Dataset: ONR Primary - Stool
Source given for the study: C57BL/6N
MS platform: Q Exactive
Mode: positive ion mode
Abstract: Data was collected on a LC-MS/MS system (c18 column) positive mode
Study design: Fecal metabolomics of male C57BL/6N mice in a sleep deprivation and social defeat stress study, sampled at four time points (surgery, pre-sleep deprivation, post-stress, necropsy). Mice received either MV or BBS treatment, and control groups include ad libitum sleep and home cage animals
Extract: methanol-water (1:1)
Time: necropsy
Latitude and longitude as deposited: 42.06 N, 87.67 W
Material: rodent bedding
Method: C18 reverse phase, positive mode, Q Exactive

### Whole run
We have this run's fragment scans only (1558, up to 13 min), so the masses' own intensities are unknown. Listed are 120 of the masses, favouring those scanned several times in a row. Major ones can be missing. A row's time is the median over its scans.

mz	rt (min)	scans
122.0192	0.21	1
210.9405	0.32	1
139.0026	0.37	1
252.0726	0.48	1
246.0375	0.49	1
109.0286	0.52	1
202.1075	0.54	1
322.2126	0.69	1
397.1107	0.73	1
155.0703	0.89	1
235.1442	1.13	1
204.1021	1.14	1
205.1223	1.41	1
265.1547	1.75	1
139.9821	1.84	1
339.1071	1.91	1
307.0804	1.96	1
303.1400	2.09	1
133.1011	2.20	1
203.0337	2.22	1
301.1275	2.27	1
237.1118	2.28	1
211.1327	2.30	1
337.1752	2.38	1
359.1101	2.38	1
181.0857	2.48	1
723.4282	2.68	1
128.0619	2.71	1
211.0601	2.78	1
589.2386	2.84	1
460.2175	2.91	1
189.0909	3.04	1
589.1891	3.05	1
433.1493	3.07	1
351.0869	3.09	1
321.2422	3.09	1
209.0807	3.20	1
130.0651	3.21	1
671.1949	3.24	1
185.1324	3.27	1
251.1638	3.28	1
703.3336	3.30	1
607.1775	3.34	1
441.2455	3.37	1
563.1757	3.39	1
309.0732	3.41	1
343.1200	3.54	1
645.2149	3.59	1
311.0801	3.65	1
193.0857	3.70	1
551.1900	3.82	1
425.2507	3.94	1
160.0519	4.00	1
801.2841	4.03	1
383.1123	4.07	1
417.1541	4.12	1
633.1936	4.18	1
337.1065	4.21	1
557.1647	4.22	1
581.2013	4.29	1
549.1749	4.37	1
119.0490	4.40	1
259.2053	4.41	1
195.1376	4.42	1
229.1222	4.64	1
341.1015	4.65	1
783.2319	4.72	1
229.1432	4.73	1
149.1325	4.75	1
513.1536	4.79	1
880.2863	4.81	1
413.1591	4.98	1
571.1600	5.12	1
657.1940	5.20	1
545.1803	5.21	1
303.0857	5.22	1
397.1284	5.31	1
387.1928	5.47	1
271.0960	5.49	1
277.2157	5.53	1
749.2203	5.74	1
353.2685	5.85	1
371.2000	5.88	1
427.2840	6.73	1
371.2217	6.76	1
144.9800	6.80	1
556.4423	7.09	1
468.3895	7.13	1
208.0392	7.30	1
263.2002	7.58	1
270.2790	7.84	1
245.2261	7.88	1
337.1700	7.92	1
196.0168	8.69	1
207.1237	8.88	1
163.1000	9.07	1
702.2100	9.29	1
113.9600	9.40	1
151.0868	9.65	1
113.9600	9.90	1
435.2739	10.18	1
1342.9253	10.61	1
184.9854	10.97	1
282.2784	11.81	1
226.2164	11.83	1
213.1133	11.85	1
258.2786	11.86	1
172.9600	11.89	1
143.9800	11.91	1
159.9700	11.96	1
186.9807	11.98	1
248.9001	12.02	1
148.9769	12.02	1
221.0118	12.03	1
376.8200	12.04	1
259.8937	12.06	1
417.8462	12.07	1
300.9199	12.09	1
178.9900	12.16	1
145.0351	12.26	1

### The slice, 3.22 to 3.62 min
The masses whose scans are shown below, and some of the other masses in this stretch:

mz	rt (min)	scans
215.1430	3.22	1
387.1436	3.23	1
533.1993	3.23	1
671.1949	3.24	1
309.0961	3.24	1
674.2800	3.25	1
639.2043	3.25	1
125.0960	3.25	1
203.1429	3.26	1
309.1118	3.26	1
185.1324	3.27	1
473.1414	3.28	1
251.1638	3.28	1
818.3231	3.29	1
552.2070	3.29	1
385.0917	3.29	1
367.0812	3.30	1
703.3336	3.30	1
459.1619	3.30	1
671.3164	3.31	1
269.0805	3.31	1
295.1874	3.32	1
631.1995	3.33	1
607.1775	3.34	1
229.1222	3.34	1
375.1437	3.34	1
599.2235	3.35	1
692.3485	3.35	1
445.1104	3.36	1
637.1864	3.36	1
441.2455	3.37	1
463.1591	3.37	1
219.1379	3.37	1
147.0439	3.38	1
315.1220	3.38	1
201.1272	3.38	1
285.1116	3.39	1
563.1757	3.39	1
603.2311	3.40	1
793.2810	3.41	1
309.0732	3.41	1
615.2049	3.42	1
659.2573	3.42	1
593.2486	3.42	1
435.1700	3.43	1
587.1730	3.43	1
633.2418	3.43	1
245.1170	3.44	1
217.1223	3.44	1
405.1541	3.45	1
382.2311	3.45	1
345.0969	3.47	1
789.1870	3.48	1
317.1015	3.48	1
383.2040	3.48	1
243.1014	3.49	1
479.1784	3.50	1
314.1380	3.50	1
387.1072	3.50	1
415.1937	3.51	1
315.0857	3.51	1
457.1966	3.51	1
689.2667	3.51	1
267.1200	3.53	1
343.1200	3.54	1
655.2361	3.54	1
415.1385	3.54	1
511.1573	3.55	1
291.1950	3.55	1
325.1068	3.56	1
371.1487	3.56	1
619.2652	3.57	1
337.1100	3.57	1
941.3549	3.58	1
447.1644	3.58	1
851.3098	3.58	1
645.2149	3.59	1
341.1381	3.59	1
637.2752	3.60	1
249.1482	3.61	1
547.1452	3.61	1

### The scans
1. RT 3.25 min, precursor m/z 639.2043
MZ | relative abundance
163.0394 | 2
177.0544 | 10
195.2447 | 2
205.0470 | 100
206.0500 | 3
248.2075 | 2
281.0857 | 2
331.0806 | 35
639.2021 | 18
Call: C31H36NaO13+; most likely C31H36O13 as [M+Na]+. No structure assigned. This scan alone may not settle the call.
Annotated peaks:
- 177.0544 = C10H9O3+
- 205.0470 = C9H10NaO4+
- 331.0806 = C17H15O7+
- 639.2021 = C31H36NaO13+ (precursor)

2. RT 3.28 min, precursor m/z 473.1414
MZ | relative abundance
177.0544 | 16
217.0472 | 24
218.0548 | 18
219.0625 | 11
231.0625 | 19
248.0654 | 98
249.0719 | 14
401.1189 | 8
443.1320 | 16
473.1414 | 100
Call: The ion is C22H26NaO10+. Class: Organooxygen compounds.
Annotated peaks:
- 177.0544 = C10H9O3+
- 217.0472 = C10H10NaO4+
- 218.0548 = C10H11NaO4+•
- 219.0625 = C10H12NaO4+
- 231.0625 = C11H12NaO4+
- 248.0654 = C11H13NaO5+•
- 443.1320 = C21H24NaO9+ (CH2O lost)
- 473.1414 = C22H26NaO10+ (precursor)

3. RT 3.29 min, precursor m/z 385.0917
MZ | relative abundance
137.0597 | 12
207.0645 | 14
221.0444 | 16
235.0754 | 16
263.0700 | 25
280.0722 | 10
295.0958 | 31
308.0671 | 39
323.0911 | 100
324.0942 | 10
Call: The ion is C20H17O8+.
Annotated peaks:
- 137.0597 = C8H9O2+
- 207.0645 = C11H11O4+
- 221.0444 = C11H9O5+
- 235.0754 = C16H11O2+
- 263.0700 = C17H11O3+
- 280.0722 = C17H12O4+•
- 295.0958 = C18H15O4+ (C2H2O4 lost)
- 308.0671 = C18H12O5+•
- 323.0911 = C19H15O5+ (CH2O3 lost)

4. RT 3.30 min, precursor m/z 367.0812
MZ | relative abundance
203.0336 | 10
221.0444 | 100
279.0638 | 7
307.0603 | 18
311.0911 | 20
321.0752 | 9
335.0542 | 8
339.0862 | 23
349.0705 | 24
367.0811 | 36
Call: The ion is C20H15O7+.
Annotated peaks:
- 203.0336 = C11H7O4+
- 221.0444 = C11H9O5+
- 307.0603 = C18H11O5+ (C2H4O2 lost)
- 311.0911 = C18H15O5+ (C2O2 lost)
- 321.0752 = C19H13O5+ (CH2O2 lost)
- 335.0542 = C19H11O6+ (CH4O lost)
- 339.0862 = C19H15O6+ (CO lost)
- 349.0705 = C20H13O6+ (H2O lost)
- 367.0811 = C20H15O7+ (precursor)

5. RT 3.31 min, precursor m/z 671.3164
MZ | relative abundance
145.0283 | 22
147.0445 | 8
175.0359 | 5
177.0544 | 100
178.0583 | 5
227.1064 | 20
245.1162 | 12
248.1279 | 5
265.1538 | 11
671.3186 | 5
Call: The ion is C35H47N2O11+.
Annotated peaks:
- 145.0283 = C9H5O2+
- 147.0445 = C9H7O2+
- 175.0359 = C5H7N2O5+
- 177.0544 = C10H9O3+
- 227.1064 = C15H15O2+
- 245.1162 = C15H17O3+
- 248.1279 = C14H18NO3+
- 265.1538 = C14H21N2O3+
- 671.3186 = C35H47N2O11+ (precursor)

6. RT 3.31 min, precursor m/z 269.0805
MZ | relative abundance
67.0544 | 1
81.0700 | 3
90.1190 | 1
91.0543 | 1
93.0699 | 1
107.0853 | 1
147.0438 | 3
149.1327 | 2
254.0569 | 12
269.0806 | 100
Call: The ion is C16H13O4+.
Annotated peaks:
- 67.0544 = C5H7+
- 91.0543 = C7H7+
- 147.0438 = C9H7O2+
- 254.0569 = C15H10O4+•
- 269.0806 = C16H13O4+ (precursor)

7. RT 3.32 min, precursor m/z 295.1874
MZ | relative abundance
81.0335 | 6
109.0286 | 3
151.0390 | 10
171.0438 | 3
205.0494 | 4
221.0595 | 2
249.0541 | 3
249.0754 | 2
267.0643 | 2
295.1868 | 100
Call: By mass alone: 81.0335 C5H5O+.

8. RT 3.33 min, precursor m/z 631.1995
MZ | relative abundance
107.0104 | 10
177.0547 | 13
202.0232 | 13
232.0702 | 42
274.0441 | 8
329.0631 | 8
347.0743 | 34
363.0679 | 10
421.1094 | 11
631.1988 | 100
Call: C29H36NaO14+; most likely C29H36O14 as [M+Na]+. No structure assigned.
Annotated peaks:
- 107.0104 = C4H4NaO2+
- 177.0547 = C10H9O3+
- 202.0232 = C9H7NaO4+•
- 232.0702 = C11H13NaO4+•
- 274.0441 = C12H11NaO6+•
- 329.0631 = C15H14NaO7+
- 347.0743 = C15H16NaO8+
- 363.0679 = C15H16NaO9+
- 421.1094 = C18H22NaO10+
- 631.1988 = C29H36NaO14+ (precursor)
Chance of each structure for C29H36O14 [M+Na]+:
- COc1cc(C=CCO)cc(OC)c1OC(CO)COC1OC(COC(=O)C=Cc2ccc(O)c(O)c2)C(O)C(O)C1O (in silico), p=0.14
- something else, p=0.86

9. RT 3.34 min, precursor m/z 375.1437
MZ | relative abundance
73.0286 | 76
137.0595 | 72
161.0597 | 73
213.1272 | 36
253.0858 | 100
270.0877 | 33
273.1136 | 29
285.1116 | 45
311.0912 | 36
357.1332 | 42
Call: The ion is C20H23O7+.
Annotated peaks:
- 73.0286 = C3H5O2+
- 137.0595 = C8H9O2+
- 161.0597 = C10H9O2+
- 213.1272 = C15H17O+
- 253.0858 = C16H13O3+
- 270.0877 = C16H14O4+•
- 285.1116 = C17H17O4+ (C3H6O3 lost)
- 311.0912 = C18H15O5+
- 357.1332 = C20H21O6+ (H2O lost)

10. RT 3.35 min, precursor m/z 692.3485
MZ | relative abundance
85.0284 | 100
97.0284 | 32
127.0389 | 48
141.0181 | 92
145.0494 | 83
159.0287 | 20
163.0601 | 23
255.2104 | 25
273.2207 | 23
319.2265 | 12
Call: C32H54NO15+; most likely C32H50O15 as [M+NH4]+. No structure assigned.
Annotated peaks:
- 85.0284 = C4H5O2+
- 97.0284 = C5H5O2+
- 127.0389 = C6H7O3+
- 141.0181 = C6H5O4+
- 145.0494 = C6H9O4+
- 159.0287 = C6H7O5+
- 163.0601 = C6H11O5+
- 255.2104 = C19H27+
- 273.2207 = C19H29O+
- 319.2265 = C20H31O3+

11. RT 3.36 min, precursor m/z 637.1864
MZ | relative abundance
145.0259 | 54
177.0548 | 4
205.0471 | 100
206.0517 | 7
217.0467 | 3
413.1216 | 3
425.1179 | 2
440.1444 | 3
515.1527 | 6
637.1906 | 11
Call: C31H34NaO13+; most likely C31H34O13 as [M+Na]+. No structure assigned.
Annotated peaks:
- 145.0259 = C7H6NaO2+
- 205.0471 = C9H10NaO4+
- 637.1906 = C31H34NaO13+ (precursor)

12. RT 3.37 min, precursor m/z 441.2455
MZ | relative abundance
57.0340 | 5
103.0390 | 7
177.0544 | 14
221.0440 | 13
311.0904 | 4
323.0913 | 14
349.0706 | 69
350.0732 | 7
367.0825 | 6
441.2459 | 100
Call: Tentative composition C21H38NaO8+. This scan alone may not settle the call.

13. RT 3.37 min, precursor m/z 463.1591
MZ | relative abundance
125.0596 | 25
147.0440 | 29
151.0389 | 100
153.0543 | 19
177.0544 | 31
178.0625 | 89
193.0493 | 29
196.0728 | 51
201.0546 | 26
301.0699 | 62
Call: Tentative composition C23H27O10+.
Annotated peaks:
- 125.0596 = C7H9O2+
- 147.0440 = C9H7O2+
- 151.0389 = C8H7O3+
- 153.0543 = C8H9O3+
- 177.0544 = C10H9O3+
- 178.0625 = C10H10O3+•
- 193.0493 = C10H9O4+
- 196.0728 = C10H12O4+•
- 201.0546 = C12H9O3+
- 301.0699 = C16H13O6+

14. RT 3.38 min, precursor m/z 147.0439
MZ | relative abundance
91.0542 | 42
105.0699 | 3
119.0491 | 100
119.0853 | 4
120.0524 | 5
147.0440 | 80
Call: The ion is C9H7O2+.
Annotated peaks:
- 91.0542 = C7H7+ (C2O2 lost)
- 119.0491 = C8H7O+ (CO lost)
- 147.0440 = C9H7O2+ (precursor)

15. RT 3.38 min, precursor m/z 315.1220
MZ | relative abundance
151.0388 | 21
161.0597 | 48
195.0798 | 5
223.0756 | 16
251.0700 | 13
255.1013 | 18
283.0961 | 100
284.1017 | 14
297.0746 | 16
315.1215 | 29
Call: Tentative composition C18H19O5+. Class: Furanoid lignans. This scan alone may not settle the call.
Annotated peaks:
- 151.0388 = C8H7O3+
- 161.0597 = C10H9O2+
- 195.0798 = C14H11O+
- 223.0756 = C15H11O2+ (C3H8O3 lost)
- 251.0700 = C16H11O3+
- 255.1013 = C16H15O3+ (C2H4O2 lost)
- 283.0961 = C17H15O4+ (CH4O lost)
- 315.1215 = C18H19O5+ (precursor)

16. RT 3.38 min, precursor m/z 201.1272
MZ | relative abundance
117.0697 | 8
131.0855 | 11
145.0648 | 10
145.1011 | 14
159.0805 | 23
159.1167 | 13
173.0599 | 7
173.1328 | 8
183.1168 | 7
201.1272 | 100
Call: The ion is C14H17O+.
Annotated peaks:
- 117.0697 = C9H9+ (C5H8O lost)
- 131.0855 = C10H11+ (C4H6O lost)
- 145.0648 = C10H9O+ (C4H8 lost)
- 145.1011 = C11H13+ (C3H4O lost)
- 159.0805 = C11H11O+ (C3H6 lost)
- 159.1167 = C12H15+ (C2H2O lost)
- 173.1328 = C13H17+ (CO lost)
- 183.1168 = C14H15+ (H2O lost)
- 201.1272 = C14H17O+ (precursor)

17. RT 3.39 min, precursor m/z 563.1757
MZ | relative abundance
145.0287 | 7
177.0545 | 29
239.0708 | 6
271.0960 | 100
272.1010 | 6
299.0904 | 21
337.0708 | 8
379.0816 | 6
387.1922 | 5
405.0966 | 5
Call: Tentative composition C27H31O13+.
Annotated peaks:
- 145.0287 = C9H5O2+
- 177.0545 = C10H9O3+
- 239.0708 = C15H11O3+
- 271.0960 = C16H15O4+
- 299.0904 = C17H15O5+
- 337.0708 = C19H13O6+

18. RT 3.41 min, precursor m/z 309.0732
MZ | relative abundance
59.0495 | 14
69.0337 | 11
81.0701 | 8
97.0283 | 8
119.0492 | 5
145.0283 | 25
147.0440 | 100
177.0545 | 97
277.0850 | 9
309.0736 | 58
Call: Tentative composition C16H14NaO5+. Another ion of the same compound would help confirm this.
Annotated peaks:
- 59.0495 = C3H7O+
- 69.0337 = C4H5O+
- 81.0701 = C6H9+
- 97.0283 = C5H5O2+
- 119.0492 = C8H7O+
- 145.0283 = C9H5O2+
- 147.0440 = C9H7O2+
- 177.0545 = C10H9O3+
- 309.0736 = C16H14NaO5+ (precursor)

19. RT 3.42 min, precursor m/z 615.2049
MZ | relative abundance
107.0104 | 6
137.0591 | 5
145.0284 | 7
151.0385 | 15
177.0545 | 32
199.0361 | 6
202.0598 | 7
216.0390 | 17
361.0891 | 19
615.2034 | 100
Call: Comes out with scan 11, and together they fit one molecule, C31H34O13, as [M+Na]+ there and [M+H]+ here. So this ion is probably C31H35O13+.
Annotated peaks:
- 137.0591 = C8H9O2+
- 145.0284 = C9H5O2+
- 151.0385 = C8H7O3+
- 177.0545 = C10H9O3+
- 615.2034 = C31H35O13+ (precursor)

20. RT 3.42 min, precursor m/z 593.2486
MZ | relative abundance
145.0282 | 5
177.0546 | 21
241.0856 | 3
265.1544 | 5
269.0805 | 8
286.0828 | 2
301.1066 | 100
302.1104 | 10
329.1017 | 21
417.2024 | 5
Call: C32H37N2O9+; most likely C32H36N2O9 as [M+H]+. No structure assigned. Class: Stilbenes.
Annotated peaks:
- 145.0282 = C9H5O2+
- 177.0546 = C10H9O3+
- 265.1544 = C14H21N2O3+
- 269.0805 = C16H13O4+
- 301.1066 = C17H17O5+
- 329.1017 = C18H17O6+
- 417.2024 = C22H29N2O6+
Chance of each structure for C32H36N2O9 [M+H]+:
- COc1cc(C=CC(=O)NCCCCNC(=O)C(=Cc2ccc(O)c(OC)c2)c2cc(OC)c(O)c(OC)c2)ccc1O (in silico), p=0.20
- something else, p=0.80

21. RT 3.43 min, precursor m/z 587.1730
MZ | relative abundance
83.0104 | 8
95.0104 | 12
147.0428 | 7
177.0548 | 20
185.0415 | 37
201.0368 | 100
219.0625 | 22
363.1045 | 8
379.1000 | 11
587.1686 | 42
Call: C27H32NaO13+; most likely C27H32O13 as [M+Na]+. No structure assigned.
Annotated peaks:
- 83.0104 = C2H4NaO2+
- 95.0104 = C3H4NaO2+
- 177.0548 = C10H9O3+
- 185.0415 = C6H10NaO5+
- 201.0368 = C6H10NaO6+
- 219.0625 = C10H12NaO4+
- 363.1045 = C16H20NaO8+
- 379.1000 = C16H20NaO9+
- 587.1686 = C27H32NaO13+ (precursor)

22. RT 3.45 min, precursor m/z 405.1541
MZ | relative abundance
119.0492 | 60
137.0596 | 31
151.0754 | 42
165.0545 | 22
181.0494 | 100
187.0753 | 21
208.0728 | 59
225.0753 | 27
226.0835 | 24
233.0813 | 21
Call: C21H25O8+; most likely C21H24O8 as [M+H]+. No structure assigned.
Annotated peaks:
- 119.0492 = C8H7O+
- 137.0596 = C8H9O2+
- 151.0754 = C9H11O2+
- 165.0545 = C9H9O3+
- 181.0494 = C9H9O4+
- 187.0753 = C12H11O2+
- 208.0728 = C11H12O4+•
- 225.0753 = C11H13O5+
- 226.0835 = C11H14O5+•
- 233.0813 = C13H13O4+
Chance of each structure for C21H24O8 [M+H]+:
- COc1cc(C=CCO)ccc1OC(CO)C(=O)c1cc(OC)c(O)c(OC)c1 (in silico), p=0.14
- something else, p=0.86

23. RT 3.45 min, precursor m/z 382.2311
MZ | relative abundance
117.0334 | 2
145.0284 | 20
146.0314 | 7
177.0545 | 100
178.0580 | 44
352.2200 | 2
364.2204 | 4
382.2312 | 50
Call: Ranked ion formulas (unconfirmed): C17H33N3NaO5+, score 0.14.

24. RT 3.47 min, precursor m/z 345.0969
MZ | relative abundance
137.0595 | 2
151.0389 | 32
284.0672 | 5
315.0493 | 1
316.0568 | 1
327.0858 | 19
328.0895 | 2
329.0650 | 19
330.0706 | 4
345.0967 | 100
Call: The ion is C18H17O7+.
Annotated peaks:
- 137.0595 = C8H9O2+
- 151.0389 = C8H7O3+
- 284.0672 = C16H12O5+•
- 315.0493 = C16H11O7+ (C2H6 lost)
- 327.0858 = C18H15O6+ (H2O lost)
- 329.0650 = C17H13O7+ (CH4 lost)
- 345.0967 = C18H17O7+ (precursor)

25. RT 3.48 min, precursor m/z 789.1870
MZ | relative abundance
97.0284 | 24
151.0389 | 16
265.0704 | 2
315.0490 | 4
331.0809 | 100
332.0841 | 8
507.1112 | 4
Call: C36H37O20+; most likely C36H36O20 as [M+H]+. No structure assigned.
Annotated peaks:
- 97.0284 = C5H5O2+
- 151.0389 = C8H7O3+
- 331.0809 = C17H15O7+

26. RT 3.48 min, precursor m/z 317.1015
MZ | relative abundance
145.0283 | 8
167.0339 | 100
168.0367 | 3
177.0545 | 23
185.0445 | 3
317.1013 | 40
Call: C17H17O6+; most likely C17H16O6 as [M+H]+. No structure assigned.
Annotated peaks:
- 145.0283 = C9H5O2+
- 167.0339 = C8H7O4+
- 177.0545 = C10H9O3+
- 317.1013 = C17H17O6+ (precursor)
Chance of each structure for C17H16O6 [M+H]+:
- COc1cc(O)c(C(=O)C=Cc2ccc(O)c(OC)c2)c(O)c1, p=0.10
- Eriodictyol 7,3'-dimethyl ether, COc1cc(O)c2c(c1)OC(c1ccc(O)c(OC)c1)CC2=O, p=0.08
- something else, p=0.82

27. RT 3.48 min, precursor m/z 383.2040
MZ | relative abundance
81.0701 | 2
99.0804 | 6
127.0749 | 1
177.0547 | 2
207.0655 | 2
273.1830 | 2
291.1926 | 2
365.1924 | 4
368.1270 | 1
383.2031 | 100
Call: Tentative composition C18H32NaO7+.
Annotated peaks:
- 81.0701 = C6H9+
- 99.0804 = C6H11O+
- 127.0749 = C7H11O2+
- 177.0547 = C10H9O3+
- 207.0655 = C11H11O4+
- 273.1830 = C16H26NaO2+
- 291.1926 = C16H28NaO3+ (C2H4O4 lost)
- 365.1924 = C18H30NaO6+ (H2O lost)
- 383.2031 = C18H32NaO7+ (precursor)

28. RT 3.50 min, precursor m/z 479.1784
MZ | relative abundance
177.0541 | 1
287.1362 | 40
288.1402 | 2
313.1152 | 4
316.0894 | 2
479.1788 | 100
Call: C24H28N2NaO7+; most likely C24H28N2O7 as [M+Na]+. No structure assigned. Class: Cinnamic acids and derivatives.
Annotated peaks:
- 287.1362 = C14H20N2NaO3+
- 313.1152 = C15H18N2NaO4+
- 479.1788 = C24H28N2NaO7+ (precursor)

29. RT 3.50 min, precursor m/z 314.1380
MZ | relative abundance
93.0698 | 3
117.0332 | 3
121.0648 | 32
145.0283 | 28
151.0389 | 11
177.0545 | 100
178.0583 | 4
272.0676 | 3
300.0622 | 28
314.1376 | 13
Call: The ion is C18H20NO4+. Class: Phenols.
Annotated peaks:
- 121.0648 = C8H9O+
- 145.0283 = C9H5O2+
- 151.0389 = C8H7O3+
- 177.0545 = C10H9O3+
- 314.1376 = C18H20NO4+ (precursor)

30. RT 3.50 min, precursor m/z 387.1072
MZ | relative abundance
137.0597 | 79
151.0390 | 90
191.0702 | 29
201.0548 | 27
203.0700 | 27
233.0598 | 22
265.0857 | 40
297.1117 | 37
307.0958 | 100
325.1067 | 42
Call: [M+H]+ of C20H18O8; a weak lead is Dehydrodiferulic dilactone, COc1cc(C2OC(=O)C3C(c4ccc(O)c(OC)c4)OC(=O)C23)ccc1O or something close to it.
Annotated peaks:
- 137.0597 = C8H9O2+
- 151.0390 = C8H7O3+
- 191.0702 = C11H11O3+
- 201.0548 = C12H9O3+
- 203.0700 = C12H11O3+
- 233.0598 = C16H9O2+
- 265.0857 = C17H13O3+
- 297.1117 = C18H17O4+ (C2H2O4 lost)
- 307.0958 = C19H15O4+ (CH4O4 lost)
- 325.1067 = C19H17O5+ (CH2O3 lost)
Chance of each structure for C20H18O8 [M+H]+:
- Dehydrodiferulic dilactone, COc1cc(C2OC(=O)C3C(c4ccc(O)c(OC)c4)OC(=O)C23)ccc1O, p=0.11
- DCA-CC, COc1cc(C2Oc3c(OC)cc(C=CC(=O)O)cc3C2C(=O)O)ccc1O, p=0.08
- COc1cc(C=C2C(=O)OC(c3ccc(O)c(OC)c3)C2C(=O)O)ccc1O, p=0.04
- something else, p=0.77

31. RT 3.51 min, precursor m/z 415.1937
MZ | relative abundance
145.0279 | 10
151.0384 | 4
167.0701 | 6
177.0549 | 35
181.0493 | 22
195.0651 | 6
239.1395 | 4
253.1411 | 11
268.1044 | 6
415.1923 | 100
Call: Neutral losses: C6H10O5 to 253.1411.

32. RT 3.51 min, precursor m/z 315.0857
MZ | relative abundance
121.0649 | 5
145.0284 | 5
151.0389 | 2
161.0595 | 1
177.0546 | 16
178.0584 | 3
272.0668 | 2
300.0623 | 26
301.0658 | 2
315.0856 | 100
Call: C17H15O6+; most likely C17H14O6 as [M+H]+. No structure assigned.
Annotated peaks:
- 121.0649 = C8H9O+
- 145.0284 = C9H5O2+
- 151.0389 = C8H7O3+
- 161.0595 = C10H9O2+
- 177.0546 = C10H9O3+
- 300.0623 = C16H12O6+•
- 315.0856 = C17H15O6+ (precursor)

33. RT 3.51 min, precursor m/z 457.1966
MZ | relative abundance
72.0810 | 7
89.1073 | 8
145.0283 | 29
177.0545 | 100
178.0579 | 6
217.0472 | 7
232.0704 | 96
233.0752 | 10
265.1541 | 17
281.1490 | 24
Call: Comes out with scan 28, and the two masses fit one molecule, C24H28N2O7, as [M+Na]+ there and [M+H]+ here. That would make the ion C24H29N2O7+.
Annotated peaks:
- 72.0810 = C4H10N+
- 89.1073 = C4H13N2+
- 145.0283 = C9H5O2+
- 177.0545 = C10H9O3+
- 265.1541 = C14H21N2O3+
- 281.1490 = C14H21N2O4+

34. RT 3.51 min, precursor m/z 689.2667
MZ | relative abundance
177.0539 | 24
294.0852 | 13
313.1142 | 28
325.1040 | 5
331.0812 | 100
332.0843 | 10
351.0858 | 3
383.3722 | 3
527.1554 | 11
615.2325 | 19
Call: Tentative composition C35H42N2NaO11+. Another ion of the same compound would help confirm this.
Annotated peaks:
- 177.0539 = C10H9O3+
- 331.0812 = C17H15O7+
- 527.1554 = C27H27O11+

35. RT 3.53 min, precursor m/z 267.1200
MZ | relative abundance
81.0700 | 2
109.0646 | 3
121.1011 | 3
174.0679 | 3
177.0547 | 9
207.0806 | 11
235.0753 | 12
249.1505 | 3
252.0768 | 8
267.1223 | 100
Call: By mass alone: 121.1011 C9H13+, 109.0646 C7H9O+, 81.0700 C6H9+.

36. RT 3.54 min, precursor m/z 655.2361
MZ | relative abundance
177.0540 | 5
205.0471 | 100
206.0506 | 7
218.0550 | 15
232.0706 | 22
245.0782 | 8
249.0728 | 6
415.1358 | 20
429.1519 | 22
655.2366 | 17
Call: C32H40NaO13+; most likely C32H40O13 as [M+Na]+. No structure assigned.
Annotated peaks:
- 177.0540 = C10H9O3+
- 205.0471 = C9H10NaO4+
- 218.0550 = C10H11NaO4+•
- 232.0706 = C11H13NaO4+•
- 245.0782 = C12H14NaO4+
- 249.0728 = C11H14NaO5+
- 415.1358 = C20H24NaO8+
- 429.1519 = C21H26NaO8+
- 655.2366 = C32H40NaO13+ (precursor)
Chance of each structure for C32H40O13 [M+Na]+:
- COc1cc(C(O)C(CO)Oc2c(OC)cc(C(O)C(CO)Oc3c(OC)cc(C=CCO)cc3OC)cc2OC)ccc1O (in silico), p=0.08
- COc1cc(C(O)C(CO)Oc2c(OC)cc(C=CCO)cc2OC)ccc1OC(CO)C(O)c1cc(OC)c(O)c(OC)c1 (in silico), p=0.03
- something else, p=0.89

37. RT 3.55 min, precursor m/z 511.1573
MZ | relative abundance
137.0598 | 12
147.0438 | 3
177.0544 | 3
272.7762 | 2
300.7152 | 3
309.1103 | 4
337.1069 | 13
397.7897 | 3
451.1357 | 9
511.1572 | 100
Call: The ion is C25H28NaO10+.
Annotated peaks:
- 137.0598 = C8H9O2+
- 147.0438 = C9H7O2+
- 177.0544 = C10H9O3+
- 309.1103 = C17H18NaO4+
- 337.1069 = C20H17O5+
- 451.1357 = C23H24NaO8+ (C2H4O2 lost)
- 511.1572 = C25H28NaO10+ (precursor)
Chance of each structure for C25H28O10 [M+Na]+:
- Bipinnatin I, C=C(C(=O)OC)C1CC(OC(C)=O)C2=CC(CC3(C)OC3c3cc(C)c(o3)C1OC(C)=O)OC2=O, p=0.17
- something else, p=0.83

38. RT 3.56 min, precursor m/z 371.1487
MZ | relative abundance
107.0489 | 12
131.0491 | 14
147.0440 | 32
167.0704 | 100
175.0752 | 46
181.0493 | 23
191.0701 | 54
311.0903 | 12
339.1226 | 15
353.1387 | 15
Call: The ion is C21H23O6+.
Annotated peaks:
- 107.0489 = C7H7O+
- 131.0491 = C9H7O+
- 147.0440 = C9H7O2+
- 167.0704 = C9H11O3+
- 175.0752 = C11H11O2+
- 181.0493 = C9H9O4+
- 191.0701 = C11H11O3+
- 311.0903 = C18H15O5+ (C3H8O lost)
- 339.1226 = C20H19O5+ (CH4O lost)
- 353.1387 = C21H21O5+ (H2O lost)

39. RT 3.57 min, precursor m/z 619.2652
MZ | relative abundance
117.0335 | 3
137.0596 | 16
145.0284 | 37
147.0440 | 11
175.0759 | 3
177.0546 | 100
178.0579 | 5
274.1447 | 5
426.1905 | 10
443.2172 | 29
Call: Ranked ion formulas (unconfirmed): C34H39N2O9+, score 0.10.

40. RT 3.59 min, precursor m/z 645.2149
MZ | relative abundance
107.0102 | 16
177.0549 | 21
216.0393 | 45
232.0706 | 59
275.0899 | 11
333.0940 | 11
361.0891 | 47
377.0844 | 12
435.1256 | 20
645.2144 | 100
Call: C30H38NaO14+; most likely C30H38O14 as [M+Na]+. No structure assigned.
Annotated peaks:
- 107.0102 = C4H4NaO2+
- 177.0549 = C10H9O3+
- 216.0393 = C10H9NaO4+•
- 232.0706 = C11H13NaO4+•
- 275.0899 = C13H16NaO5+
- 333.0940 = C15H18NaO7+
- 361.0891 = C16H18NaO8+
- 377.0844 = C16H18NaO9+
- 435.1256 = C19H24NaO10+
- 645.2144 = C30H38NaO14+ (precursor)

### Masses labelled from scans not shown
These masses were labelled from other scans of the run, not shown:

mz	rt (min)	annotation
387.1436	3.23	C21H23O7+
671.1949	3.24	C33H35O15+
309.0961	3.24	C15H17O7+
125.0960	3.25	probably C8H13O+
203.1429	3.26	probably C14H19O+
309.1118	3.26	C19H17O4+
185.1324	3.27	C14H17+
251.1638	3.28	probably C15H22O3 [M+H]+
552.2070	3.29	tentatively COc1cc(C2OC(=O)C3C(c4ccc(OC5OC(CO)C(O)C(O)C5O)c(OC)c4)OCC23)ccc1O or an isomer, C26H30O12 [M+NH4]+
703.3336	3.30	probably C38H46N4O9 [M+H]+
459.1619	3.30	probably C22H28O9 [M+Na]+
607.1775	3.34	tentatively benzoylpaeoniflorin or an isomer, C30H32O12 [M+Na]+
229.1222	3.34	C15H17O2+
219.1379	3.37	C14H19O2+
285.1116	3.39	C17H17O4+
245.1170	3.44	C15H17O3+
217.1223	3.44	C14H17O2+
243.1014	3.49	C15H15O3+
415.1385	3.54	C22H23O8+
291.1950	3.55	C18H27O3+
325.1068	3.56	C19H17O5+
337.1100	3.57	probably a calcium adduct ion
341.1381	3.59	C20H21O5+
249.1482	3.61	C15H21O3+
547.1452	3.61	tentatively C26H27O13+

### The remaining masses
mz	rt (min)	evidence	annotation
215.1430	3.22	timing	probably [M+H-2H2O]+ of the molecule that gives 251.1638 (C15H22O3)
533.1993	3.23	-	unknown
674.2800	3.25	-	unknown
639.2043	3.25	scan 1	probably C31H36O13 [M+Na]+
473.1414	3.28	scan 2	C22H26NaO10+
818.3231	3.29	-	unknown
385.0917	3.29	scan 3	C20H17O8+
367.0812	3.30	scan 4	C20H15O7+
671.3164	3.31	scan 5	C35H47N2O11+
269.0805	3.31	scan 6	C16H13O4+
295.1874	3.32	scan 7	unknown
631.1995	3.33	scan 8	probably C29H36O14 [M+Na]+
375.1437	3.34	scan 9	C20H23O7+
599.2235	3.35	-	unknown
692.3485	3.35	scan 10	probably C32H50O15 [M+NH4]+
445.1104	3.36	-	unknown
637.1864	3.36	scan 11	probably C31H34O13 [M+Na]+
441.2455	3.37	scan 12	tentatively C21H38NaO8+
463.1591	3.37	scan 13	tentatively C23H27O10+
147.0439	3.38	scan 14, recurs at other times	C9H7O2+ (perhaps background, or a peak's tail)
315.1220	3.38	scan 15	tentatively C18H19O5+
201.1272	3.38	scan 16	C14H17O+
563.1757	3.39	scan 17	tentatively C27H31O13+
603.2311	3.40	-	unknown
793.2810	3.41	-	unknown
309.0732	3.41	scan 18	tentatively C16H14NaO5+
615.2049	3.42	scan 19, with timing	probably [M+H]+ of the molecule that gives 637.1864 (C31H34O13)
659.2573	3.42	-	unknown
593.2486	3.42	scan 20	probably C32H36N2O9 [M+H]+
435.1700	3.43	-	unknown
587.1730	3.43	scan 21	probably C27H32O13 [M+Na]+
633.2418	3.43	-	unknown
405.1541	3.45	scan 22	probably C21H24O8 [M+H]+
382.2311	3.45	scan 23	unknown
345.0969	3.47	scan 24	C18H17O7+
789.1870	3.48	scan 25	probably C36H36O20 [M+H]+
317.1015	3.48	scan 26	probably C17H16O6 [M+H]+
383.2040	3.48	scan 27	tentatively C18H32NaO7+
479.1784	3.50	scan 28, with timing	probably [M+Na]+ of the molecule that gives 457.1966 (C24H28N2O7)
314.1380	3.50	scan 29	C18H20NO4+
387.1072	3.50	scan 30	tentatively Dehydrodiferulic dilactone or an isomer, C20H18O8 [M+H]+
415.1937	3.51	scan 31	unknown
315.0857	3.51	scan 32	probably C17H14O6 [M+H]+
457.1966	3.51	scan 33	probably C24H28N2O7 [M+H]+
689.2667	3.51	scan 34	tentatively C35H42N2NaO11+
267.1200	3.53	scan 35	unknown
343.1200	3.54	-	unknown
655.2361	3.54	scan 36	probably C32H40O13 [M+Na]+
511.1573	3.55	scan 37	C25H28NaO10+
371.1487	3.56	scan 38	C21H23O6+
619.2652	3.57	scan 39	unknown
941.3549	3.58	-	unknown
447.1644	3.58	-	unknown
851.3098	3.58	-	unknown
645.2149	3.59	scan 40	probably C30H38O14 [M+Na]+
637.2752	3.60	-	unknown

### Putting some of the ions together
- At 3.28 min, 2 masses probably come from one molecule, C15H22O3: 251.1638 [M+H]+ and 215.1430 [M+H-2H2O]+.
- At 3.36 min, 2 masses probably come from one molecule, C31H34O13: 637.1864 [M+Na]+ and 615.2049 [M+H]+.
- At 3.51 min, 2 masses probably come from one molecule, C24H28N2O7: 457.1966 [M+H]+ and 479.1784 [M+Na]+.